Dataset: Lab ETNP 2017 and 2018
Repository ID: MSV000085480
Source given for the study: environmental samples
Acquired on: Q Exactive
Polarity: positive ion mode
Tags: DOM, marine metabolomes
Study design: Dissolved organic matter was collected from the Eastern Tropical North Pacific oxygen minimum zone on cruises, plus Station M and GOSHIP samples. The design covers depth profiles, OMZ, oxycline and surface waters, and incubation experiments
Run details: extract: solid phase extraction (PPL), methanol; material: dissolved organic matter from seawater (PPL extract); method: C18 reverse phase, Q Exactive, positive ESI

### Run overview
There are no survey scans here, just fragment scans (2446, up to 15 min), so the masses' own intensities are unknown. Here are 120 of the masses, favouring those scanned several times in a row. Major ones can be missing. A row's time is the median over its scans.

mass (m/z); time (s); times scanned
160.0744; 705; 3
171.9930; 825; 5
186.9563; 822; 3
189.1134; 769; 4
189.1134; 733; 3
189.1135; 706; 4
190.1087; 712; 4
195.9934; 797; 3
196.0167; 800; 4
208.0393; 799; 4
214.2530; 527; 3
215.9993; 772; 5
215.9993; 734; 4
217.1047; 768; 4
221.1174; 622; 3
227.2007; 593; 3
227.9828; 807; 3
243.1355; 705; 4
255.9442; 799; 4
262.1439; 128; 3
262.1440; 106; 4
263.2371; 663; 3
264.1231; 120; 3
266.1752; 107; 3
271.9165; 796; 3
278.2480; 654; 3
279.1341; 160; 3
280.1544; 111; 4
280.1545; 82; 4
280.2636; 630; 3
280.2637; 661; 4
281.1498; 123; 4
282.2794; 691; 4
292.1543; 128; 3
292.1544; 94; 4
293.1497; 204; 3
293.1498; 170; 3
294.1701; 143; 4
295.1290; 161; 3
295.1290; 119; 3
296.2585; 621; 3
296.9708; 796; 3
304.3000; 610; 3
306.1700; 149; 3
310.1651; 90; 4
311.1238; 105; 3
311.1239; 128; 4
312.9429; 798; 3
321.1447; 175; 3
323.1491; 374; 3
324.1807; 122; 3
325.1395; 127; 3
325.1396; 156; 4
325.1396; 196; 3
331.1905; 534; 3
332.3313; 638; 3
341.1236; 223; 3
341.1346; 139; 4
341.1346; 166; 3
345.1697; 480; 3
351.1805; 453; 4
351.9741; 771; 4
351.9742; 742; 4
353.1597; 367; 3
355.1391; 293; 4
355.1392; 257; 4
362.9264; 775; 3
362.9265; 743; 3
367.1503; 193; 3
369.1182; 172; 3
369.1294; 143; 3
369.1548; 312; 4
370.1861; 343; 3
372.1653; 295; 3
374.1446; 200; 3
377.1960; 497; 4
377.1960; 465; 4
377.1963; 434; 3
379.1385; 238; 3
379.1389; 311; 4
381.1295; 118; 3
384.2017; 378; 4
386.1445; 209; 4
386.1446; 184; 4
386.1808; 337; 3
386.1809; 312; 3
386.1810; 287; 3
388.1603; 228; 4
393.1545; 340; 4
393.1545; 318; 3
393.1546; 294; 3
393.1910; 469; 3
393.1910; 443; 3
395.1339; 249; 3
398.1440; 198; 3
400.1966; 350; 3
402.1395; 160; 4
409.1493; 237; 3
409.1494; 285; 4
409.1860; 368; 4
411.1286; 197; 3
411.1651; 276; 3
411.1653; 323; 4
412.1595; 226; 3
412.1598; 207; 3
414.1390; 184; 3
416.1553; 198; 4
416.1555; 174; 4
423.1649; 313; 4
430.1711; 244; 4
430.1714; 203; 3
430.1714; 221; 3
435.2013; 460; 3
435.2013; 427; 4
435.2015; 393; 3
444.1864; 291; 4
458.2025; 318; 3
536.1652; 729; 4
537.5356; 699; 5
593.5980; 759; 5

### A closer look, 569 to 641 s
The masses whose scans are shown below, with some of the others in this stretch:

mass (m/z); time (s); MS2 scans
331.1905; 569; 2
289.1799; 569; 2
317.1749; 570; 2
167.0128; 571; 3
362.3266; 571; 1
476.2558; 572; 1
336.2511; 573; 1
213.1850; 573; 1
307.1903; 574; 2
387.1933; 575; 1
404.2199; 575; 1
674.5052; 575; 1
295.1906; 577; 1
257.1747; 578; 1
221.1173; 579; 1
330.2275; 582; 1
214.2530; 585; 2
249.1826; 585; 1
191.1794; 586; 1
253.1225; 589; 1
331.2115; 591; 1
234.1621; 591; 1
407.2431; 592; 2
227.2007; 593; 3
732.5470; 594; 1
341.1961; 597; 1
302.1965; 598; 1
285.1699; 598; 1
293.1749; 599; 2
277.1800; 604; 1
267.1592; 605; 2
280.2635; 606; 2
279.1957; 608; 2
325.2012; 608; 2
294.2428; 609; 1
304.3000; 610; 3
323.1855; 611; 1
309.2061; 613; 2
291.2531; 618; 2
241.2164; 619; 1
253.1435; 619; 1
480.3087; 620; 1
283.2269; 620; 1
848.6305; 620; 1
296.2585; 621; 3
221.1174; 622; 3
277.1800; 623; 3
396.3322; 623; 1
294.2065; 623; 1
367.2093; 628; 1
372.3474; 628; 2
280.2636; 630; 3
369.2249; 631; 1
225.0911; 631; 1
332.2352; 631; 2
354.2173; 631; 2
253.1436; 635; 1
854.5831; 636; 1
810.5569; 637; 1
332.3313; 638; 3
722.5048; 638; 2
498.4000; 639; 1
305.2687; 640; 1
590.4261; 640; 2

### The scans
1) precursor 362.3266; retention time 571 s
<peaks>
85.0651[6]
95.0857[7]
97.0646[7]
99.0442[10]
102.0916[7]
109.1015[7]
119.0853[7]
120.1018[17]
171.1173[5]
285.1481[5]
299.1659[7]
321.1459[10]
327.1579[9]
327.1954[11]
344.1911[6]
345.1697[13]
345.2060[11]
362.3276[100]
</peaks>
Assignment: Tentative composition C20H44NO4+.

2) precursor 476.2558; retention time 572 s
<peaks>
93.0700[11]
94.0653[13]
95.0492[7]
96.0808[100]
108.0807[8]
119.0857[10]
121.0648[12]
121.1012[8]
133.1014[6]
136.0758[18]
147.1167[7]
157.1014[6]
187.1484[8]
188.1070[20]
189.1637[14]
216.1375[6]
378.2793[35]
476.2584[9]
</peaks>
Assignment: Ranked ion formulas (unconfirmed): C26H39NO5P+ 0.27. Losses from the precursor: H3PO4 to 378.2793. By mass alone: 157.1014 C12H13+, 147.1167 C11H15+, 136.0758 C8H10NO+, 133.1014 C10H13+, 121.1012 C9H13+, 121.0648 C8H9O+, 119.0857 C9H11+, 108.0807 C7H10N+, 96.0808 C6H10N+, 95.0492 C6H7O+, 94.0653 C6H8N+, 93.0700 C7H9+. Often a marker: 136.0758 (tyrosine immonium); isomers are possible.

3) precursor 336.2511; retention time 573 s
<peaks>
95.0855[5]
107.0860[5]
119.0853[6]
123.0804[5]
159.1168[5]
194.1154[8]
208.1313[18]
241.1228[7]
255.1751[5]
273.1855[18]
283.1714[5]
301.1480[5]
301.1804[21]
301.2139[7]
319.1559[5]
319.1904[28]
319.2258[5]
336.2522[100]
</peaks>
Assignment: Composition C18H35NNaO3+; not identified further. A better scan would help confirm this.

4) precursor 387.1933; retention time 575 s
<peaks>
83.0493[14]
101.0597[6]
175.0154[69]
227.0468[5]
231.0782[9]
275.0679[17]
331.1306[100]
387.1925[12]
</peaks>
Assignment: Tentative composition C21H27N2O5+. A better scan would help confirm this.

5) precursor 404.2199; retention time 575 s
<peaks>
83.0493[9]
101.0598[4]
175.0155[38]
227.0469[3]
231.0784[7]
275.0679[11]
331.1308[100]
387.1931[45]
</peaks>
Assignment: Reads as metal adduct ion. Confidence 0.57.

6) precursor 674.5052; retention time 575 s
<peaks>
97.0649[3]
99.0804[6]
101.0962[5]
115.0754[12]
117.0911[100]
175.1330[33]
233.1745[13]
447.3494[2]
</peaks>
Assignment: Likely PPG (11), CC(O)COC(C)COC(C)COC(C)COC(C)COC(C)COC(C)COC(C)COC(C)COC(C)COC(C)CO (C33H68O12, [M+NH4]+). Confidence 0.71.
Peak assignments:
m/z 233.1745 C12H25O4+
m/z 175.1330 C9H19O3+
m/z 117.0911 C6H13O2+
m/z 115.0754 C6H11O2+
m/z 101.0962 C6H13O+
m/z 99.0804 C6H11O+
Candidates for C33H68O12 [M+NH4]+, with the chance of each:
71% PPG (11), CC(O)COC(C)COC(C)COC(C)COC(C)COC(C)COC(C)COC(C)COC(C)COC(C)COC(C)CO
29% none of these

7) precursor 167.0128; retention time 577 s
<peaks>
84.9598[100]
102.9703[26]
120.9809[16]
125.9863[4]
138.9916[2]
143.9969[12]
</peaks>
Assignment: Reads as inorganic or metal-containing ion. Confidence 0.80.

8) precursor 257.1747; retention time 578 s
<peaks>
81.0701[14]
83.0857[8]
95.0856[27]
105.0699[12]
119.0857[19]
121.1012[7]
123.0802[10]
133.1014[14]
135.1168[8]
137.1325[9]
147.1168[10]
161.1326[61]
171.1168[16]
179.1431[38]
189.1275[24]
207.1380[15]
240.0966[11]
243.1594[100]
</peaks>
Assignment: Tentatively the lipid FA 13:2;O2 methyl ester (C14H24O4, [M+H]+). Confidence 0.56.
Peak assignments:
m/z 243.1594 C13H23O4+
m/z 207.1380 C13H19O2+
m/z 189.1275 C13H17O+
m/z 179.1431 C12H19O+
m/z 171.1168 C13H15+
m/z 161.1326 C12H17+
m/z 147.1168 C11H15+
m/z 137.1325 C10H17+
m/z 135.1168 C10H15+
m/z 133.1014 C10H13+
m/z 123.0802 C8H11O+
m/z 121.1012 C9H13+
m/z 119.0857 C9H11+
m/z 105.0699 C8H9+
m/z 95.0856 C7H11+
m/z 83.0857 C6H11+
m/z 81.0701 C6H9+

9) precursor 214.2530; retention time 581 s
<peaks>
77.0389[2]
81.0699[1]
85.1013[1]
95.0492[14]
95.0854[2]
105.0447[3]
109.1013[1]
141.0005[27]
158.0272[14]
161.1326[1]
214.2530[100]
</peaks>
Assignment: Tentative composition C14H32N+.

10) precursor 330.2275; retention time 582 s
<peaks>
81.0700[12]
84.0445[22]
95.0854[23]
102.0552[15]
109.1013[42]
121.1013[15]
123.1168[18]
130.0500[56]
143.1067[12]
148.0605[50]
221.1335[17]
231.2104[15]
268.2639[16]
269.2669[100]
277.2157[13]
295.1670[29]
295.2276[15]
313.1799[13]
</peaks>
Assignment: Tentative composition C17H32NO5+. Confidence 0.65.
Peak assignments:
m/z 148.0605 C5H10NO4+
m/z 143.1067 C8H15O2+
m/z 130.0500 C5H8NO3+
m/z 123.1168 C9H15+
m/z 121.1013 C9H13+
m/z 109.1013 C8H13+
m/z 102.0552 C4H8NO2+
m/z 95.0854 C7H11+
m/z 84.0445 C4H6NO+
m/z 81.0700 C6H9+
Candidates for C17H31NO5 [M+H]+, with the chance of each:
11% glutamate dodecanoic acid, CCCCCCCCCCCC(=O)NC(CCC(=O)O)C(=O)O
89% none of these

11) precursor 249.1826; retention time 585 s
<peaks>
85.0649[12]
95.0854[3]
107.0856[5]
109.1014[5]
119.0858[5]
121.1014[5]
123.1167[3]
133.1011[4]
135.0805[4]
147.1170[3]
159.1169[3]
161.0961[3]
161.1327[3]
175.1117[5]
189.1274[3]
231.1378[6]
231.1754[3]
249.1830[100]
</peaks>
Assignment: Tentative composition C14H26NaO2+. A better scan would help confirm this. Confidence 0.74.
Peak assignments:
m/z 249.1830 precursor
m/z 161.1327 C12H17+
m/z 147.1170 C11H15+
m/z 133.1011 C10H13+
m/z 123.1167 C9H15+
m/z 121.1014 C9H13+
m/z 119.0858 C9H11+
m/z 109.1014 C8H13+
m/z 107.0856 C8H11+
m/z 95.0854 C7H11+
m/z 85.0649 C5H9O+

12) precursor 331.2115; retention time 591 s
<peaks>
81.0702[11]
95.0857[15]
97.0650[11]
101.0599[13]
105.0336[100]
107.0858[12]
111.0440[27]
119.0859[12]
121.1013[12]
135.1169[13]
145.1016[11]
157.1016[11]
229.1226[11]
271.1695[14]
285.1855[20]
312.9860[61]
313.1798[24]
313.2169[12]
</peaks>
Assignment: C17H31O6+; most likely C17H30O6 as [M+H]+. No structure assigned. Confidence 0.92. Class: Fatty Acyls. A better scan would help confirm this.
Peak assignments:
m/z 229.1226 C15H17O2+
m/z 157.1016 C12H13+
m/z 145.1016 C11H13+
m/z 135.1169 C10H15+
m/z 121.1013 C9H13+
m/z 119.0859 C9H11+
m/z 111.0440 C6H7O2+
m/z 107.0858 C8H11+
m/z 105.0336 C7H5O+
m/z 101.0599 C5H9O2+
m/z 97.0650 C6H9O+
m/z 95.0857 C7H11+
m/z 81.0702 C6H9+

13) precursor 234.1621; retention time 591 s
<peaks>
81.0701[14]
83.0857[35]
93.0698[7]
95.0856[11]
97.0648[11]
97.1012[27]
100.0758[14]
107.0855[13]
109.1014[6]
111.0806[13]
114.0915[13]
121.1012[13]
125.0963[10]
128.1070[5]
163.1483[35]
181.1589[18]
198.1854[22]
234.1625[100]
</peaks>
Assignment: [M+H]+ of C12H24ClNO; a weak lead is 12-chlorododecanamide, NC(=O)CCCCCCCCCCCCl or something close to it. Confidence 0.68.
Peak assignments:
m/z 234.1625 precursor
m/z 198.1854 C12H24NO+
m/z 128.1070 C7H14NO+
m/z 125.0963 C8H13O+
m/z 121.1012 C9H13+
m/z 114.0915 C6H12NO+
m/z 111.0806 C7H11O+
m/z 109.1014 C8H13+
m/z 107.0855 C8H11+
m/z 100.0758 C5H10NO+
m/z 97.1012 C7H13+
m/z 97.0648 C6H9O+
m/z 95.0856 C7H11+
m/z 93.0698 C7H9+
m/z 83.0857 C6H11+
m/z 81.0701 C6H9+

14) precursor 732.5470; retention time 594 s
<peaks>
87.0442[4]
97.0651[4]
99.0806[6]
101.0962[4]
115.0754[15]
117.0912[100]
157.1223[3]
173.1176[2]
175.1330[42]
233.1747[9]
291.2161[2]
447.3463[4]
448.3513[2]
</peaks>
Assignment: Likely PPG (12), CC(O)COC(C)COC(C)COC(C)COC(C)COC(C)COC(C)COC(C)COC(C)COC(C)COC(C)COC(C)CO (C36H74O13, [M+NH4]+). Confidence 0.89.
Peak assignments:
m/z 233.1747 C12H25O4+
m/z 175.1330 C9H19O3+
m/z 117.0912 C6H13O2+
m/z 115.0754 C6H11O2+
m/z 99.0806 C6H11O+
Candidates for C36H74O13 [M+NH4]+, with the chance of each:
89% PPG (12), CC(O)COC(C)COC(C)COC(C)COC(C)COC(C)COC(C)COC(C)COC(C)COC(C)COC(C)COC(C)CO
11% none of these

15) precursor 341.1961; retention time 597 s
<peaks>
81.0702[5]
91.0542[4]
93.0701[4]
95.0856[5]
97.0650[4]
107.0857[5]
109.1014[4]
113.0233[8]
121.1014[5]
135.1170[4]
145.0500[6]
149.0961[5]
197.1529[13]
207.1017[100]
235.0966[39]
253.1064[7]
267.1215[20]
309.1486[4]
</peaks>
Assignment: C18H29O6+; most likely C18H28O6 as [M+H]+. No structure assigned. Confidence 0.86.
Peak assignments:
m/z 253.1064 C13H17O5+
m/z 207.1017 C12H15O3+
m/z 197.1529 C12H21O2+
m/z 149.0961 C10H13O+
m/z 145.0500 C6H9O4+
m/z 121.1014 C9H13+
m/z 113.0233 C5H5O3+
m/z 109.1014 C8H13+
m/z 107.0857 C8H11+
m/z 95.0856 C7H11+
m/z 81.0702 C6H9+

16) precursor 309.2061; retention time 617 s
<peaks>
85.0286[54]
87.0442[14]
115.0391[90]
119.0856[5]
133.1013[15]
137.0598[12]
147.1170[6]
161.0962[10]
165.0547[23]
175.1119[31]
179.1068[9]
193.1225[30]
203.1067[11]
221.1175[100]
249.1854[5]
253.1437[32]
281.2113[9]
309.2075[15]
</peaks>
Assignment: C18H29O4+; most likely C18H28O4 as [M+H]+. No structure assigned. Confidence 0.83.
Peak assignments:
m/z 309.2075 precursor
m/z 281.2113 C17H29O3+
m/z 253.1437 C14H21O4+
m/z 249.1854 C16H25O2+
m/z 221.1175 C13H17O3+
m/z 193.1225 C12H17O2+
m/z 179.1068 C11H15O2+
m/z 175.1119 C12H15O+
m/z 165.0547 C9H9O3+
m/z 161.0962 C11H13O+
m/z 147.1170 C11H15+
m/z 137.0598 C8H9O2+
m/z 133.1013 C10H13+
m/z 119.0856 C9H11+
m/z 115.0391 C5H7O3+
m/z 87.0442 C4H7O2+
m/z 85.0286 C4H5O2+

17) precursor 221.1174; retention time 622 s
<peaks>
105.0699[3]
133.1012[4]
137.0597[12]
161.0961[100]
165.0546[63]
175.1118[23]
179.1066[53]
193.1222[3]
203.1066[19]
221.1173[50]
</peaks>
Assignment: Composition C13H17O3+; not identified further. Confidence 1.00.
Peak assignments:
m/z 221.1173 precursor
m/z 203.1066 C13H15O2+
m/z 179.1066 C11H15O2+
m/z 175.1118 C12H15O+
m/z 165.0546 C9H9O3+
m/z 161.0961 C11H13O+
m/z 137.0597 C8H9O2+

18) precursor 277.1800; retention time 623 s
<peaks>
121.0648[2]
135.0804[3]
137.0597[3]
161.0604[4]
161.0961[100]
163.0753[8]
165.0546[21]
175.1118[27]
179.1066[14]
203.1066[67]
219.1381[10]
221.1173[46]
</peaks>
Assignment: Composition C17H25O3+; not identified further. Confidence 1.00.
Peak assignments:
m/z 221.1173 C13H17O3+
m/z 219.1381 C14H19O2+
m/z 203.1066 C13H15O2+
m/z 179.1066 C11H15O2+
m/z 175.1118 C12H15O+
m/z 165.0546 C9H9O3+
m/z 163.0753 C10H11O2+
m/z 161.0961 C11H13O+
m/z 161.0604 C10H9O2+

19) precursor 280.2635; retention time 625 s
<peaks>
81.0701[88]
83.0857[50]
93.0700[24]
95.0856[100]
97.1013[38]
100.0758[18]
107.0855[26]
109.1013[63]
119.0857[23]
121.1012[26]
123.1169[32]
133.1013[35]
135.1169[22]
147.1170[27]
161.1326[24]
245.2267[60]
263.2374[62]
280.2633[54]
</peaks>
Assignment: Composition C18H34NO+; not identified further. Confidence 0.99.
Peak assignments:
m/z 280.2633 precursor
m/z 263.2374 C18H31O+
m/z 245.2267 C18H29+
m/z 147.1170 C11H15+
m/z 135.1169 C10H15+
m/z 133.1013 C10H13+
m/z 123.1169 C9H15+
m/z 121.1012 C9H13+
m/z 119.0857 C9H11+
m/z 109.1013 C8H13+
m/z 107.0855 C8H11+
m/z 100.0758 C5H10NO+
m/z 97.1013 C7H13+
m/z 95.0856 C7H11+
m/z 93.0700 C7H9+
m/z 83.0857 C6H11+
m/z 81.0701 C6H9+

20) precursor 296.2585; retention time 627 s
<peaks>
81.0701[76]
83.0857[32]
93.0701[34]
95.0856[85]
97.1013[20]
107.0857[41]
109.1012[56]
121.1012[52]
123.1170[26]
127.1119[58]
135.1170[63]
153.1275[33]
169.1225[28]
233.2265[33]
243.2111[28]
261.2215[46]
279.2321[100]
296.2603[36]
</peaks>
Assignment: Composition C18H34NO2+; not identified further. Confidence 0.98.
Peak assignments:
m/z 296.2603 precursor
m/z 279.2321 C18H31O2+
m/z 261.2215 C18H29O+
m/z 243.2111 C18H27+
m/z 233.2265 C17H29+
m/z 169.1225 C10H17O2+
m/z 153.1275 C10H17O+
m/z 135.1170 C10H15+
m/z 127.1119 C8H15O+
m/z 123.1170 C9H15+
m/z 121.1012 C9H13+
m/z 109.1012 C8H13+
m/z 107.0857 C8H11+
m/z 97.1013 C7H13+
m/z 95.0856 C7H11+
m/z 93.0701 C7H9+
m/z 83.0857 C6H11+
m/z 81.0701 C6H9+

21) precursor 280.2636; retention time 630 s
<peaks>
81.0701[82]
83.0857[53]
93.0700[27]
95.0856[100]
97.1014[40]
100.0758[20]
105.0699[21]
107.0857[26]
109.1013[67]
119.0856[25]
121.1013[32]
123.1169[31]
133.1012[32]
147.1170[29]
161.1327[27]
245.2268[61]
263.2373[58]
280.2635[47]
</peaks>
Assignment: Composition C18H34NO+; not identified further. Confidence 0.99.
Peak assignments:
m/z 280.2635 precursor
m/z 263.2373 C18H31O+
m/z 245.2268 C18H29+
m/z 147.1170 C11H15+
m/z 133.1012 C10H13+
m/z 123.1169 C9H15+
m/z 121.1013 C9H13+
m/z 119.0856 C9H11+
m/z 109.1013 C8H13+
m/z 107.0857 C8H11+
m/z 105.0699 C8H9+
m/z 100.0758 C5H10NO+
m/z 97.1014 C7H13+
m/z 95.0856 C7H11+
m/z 93.0700 C7H9+
m/z 83.0857 C6H11+
m/z 81.0701 C6H9+

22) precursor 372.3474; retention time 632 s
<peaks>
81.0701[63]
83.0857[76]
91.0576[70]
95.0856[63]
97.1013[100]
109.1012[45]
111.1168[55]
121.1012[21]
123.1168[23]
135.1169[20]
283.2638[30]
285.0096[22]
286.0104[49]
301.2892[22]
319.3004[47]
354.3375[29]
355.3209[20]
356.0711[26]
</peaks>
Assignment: Composition C22H46NO3+; not identified further. Confidence 0.99.
Peak assignments:
m/z 355.3209 C22H43O3+
m/z 354.3375 C22H44NO2+
m/z 319.3004 C22H39O+
m/z 301.2892 C22H37+
m/z 283.2638 C18H35O2+
m/z 135.1169 C10H15+
m/z 123.1168 C9H15+
m/z 121.1012 C9H13+
m/z 111.1168 C8H15+
m/z 109.1012 C8H13+
m/z 97.1013 C7H13+
m/z 95.0856 C7H11+
m/z 83.0857 C6H11+
m/z 81.0701 C6H9+

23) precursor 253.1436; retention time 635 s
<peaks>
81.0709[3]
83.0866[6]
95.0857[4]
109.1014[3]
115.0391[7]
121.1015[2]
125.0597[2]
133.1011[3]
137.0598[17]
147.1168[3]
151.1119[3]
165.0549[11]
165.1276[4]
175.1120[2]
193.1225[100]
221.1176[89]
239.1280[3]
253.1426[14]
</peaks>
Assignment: Composition C14H21O4+; not identified further. May be an in-source fragment. Confidence 1.00.
Peak assignments:
m/z 253.1426 precursor
m/z 221.1176 C13H17O3+
m/z 193.1225 C12H17O2+
m/z 165.1276 C11H17O+
m/z 165.0549 C9H9O3+
m/z 137.0598 C8H9O2+
m/z 115.0391 C5H7O3+
m/z 83.0866 C6H11+

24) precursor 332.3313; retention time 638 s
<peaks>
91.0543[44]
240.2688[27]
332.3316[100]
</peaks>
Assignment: Benzyl-dimethyl-tetradecylammonium, CCCCCCCCCCCCCC[N+](C)(C)Cc1ccccc1 or a close isomer (C23H42N, [M]+). Confidence 0.99.
Peak assignments:
m/z 332.3316 precursor
m/z 240.2688 C16H34N+
m/z 91.0543 C7H7+

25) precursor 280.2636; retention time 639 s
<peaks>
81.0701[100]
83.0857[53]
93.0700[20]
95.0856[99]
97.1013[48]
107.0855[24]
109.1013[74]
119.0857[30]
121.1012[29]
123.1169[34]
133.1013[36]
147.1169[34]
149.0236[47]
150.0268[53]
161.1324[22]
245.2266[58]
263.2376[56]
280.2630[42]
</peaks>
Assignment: Composition C18H34NO+; not identified further. Confidence 0.99.
Peak assignments:
m/z 280.2630 precursor
m/z 263.2376 C18H31O+
m/z 245.2266 C18H29+
m/z 147.1169 C11H15+
m/z 133.1013 C10H13+
m/z 123.1169 C9H15+
m/z 121.1012 C9H13+
m/z 119.0857 C9H11+
m/z 109.1013 C8H13+
m/z 107.0855 C8H11+
m/z 97.1013 C7H13+
m/z 95.0856 C7H11+
m/z 93.0700 C7H9+
m/z 83.0857 C6H11+
m/z 81.0701 C6H9+

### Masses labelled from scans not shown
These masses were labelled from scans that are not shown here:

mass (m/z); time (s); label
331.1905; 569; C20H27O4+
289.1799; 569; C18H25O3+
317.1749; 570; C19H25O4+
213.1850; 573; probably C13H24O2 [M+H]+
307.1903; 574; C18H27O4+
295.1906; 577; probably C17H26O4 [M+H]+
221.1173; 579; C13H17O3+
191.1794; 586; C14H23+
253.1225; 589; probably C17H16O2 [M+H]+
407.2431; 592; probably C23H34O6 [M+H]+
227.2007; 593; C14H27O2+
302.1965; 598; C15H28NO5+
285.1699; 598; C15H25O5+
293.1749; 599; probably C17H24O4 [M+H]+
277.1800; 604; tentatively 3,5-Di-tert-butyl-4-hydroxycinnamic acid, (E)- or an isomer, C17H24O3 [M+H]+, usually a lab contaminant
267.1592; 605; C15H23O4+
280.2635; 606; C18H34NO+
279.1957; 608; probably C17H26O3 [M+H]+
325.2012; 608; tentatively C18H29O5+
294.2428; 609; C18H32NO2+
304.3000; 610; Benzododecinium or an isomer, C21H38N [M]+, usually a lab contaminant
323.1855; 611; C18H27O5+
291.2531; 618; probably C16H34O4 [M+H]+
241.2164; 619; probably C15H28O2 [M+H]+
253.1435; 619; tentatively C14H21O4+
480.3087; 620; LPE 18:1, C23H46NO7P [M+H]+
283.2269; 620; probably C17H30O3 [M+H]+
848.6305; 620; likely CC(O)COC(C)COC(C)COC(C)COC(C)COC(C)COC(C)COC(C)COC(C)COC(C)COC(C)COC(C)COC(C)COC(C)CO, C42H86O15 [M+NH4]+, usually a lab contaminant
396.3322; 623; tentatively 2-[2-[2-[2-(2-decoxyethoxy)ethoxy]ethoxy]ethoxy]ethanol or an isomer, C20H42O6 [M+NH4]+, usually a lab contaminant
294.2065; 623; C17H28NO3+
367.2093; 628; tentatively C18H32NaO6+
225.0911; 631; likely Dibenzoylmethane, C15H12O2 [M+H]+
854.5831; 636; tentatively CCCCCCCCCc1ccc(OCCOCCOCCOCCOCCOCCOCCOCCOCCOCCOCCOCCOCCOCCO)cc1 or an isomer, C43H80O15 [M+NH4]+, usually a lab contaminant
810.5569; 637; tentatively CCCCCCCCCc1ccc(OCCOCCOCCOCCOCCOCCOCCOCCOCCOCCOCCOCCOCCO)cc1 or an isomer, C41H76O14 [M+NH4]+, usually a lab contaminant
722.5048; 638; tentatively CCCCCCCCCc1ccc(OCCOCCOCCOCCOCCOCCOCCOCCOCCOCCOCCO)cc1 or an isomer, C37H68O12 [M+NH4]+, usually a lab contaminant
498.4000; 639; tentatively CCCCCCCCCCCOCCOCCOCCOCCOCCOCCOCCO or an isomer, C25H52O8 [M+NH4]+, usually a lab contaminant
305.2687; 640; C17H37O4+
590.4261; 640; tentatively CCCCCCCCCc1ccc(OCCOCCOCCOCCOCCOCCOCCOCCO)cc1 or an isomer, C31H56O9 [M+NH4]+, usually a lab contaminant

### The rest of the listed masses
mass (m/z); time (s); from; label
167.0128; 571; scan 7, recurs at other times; probably an inorganic or metal-containing ion (perhaps background, or a peak's tail)
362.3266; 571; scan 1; tentatively C20H44NO4+
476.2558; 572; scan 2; unknown
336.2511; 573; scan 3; probably C18H35NNaO3+
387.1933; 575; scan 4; tentatively C21H27N2O5+
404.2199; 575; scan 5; probably a metal adduct ion
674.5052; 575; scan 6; likely PPG (11), C33H68O12 [M+NH4]+, usually a lab contaminant
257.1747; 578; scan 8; tentatively FA 13:2;O2 methyl ester, C14H24O4 [M+H]+
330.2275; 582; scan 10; tentatively C17H32NO5+
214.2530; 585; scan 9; tentatively C14H32N+
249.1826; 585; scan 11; tentatively C14H26NaO2+
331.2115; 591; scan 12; probably C17H30O6 [M+H]+
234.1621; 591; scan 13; tentatively 12-chlorododecanamide or an isomer, C12H24ClNO [M+H]+
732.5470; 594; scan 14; likely PPG (12), C36H74O13 [M+NH4]+, usually a lab contaminant
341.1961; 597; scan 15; probably C18H28O6 [M+H]+
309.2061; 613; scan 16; probably C18H28O4 [M+H]+
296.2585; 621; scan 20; C18H34NO2+
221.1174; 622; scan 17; C13H17O3+
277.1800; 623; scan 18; C17H25O3+
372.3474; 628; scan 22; C22H46NO3+
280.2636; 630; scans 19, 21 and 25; C18H34NO+
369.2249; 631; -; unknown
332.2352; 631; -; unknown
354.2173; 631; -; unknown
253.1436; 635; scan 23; C14H21O4+
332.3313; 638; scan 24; Benzyl-dimethyl-tetradecylammonium or an isomer, C23H42N [M]+, usually a lab contaminant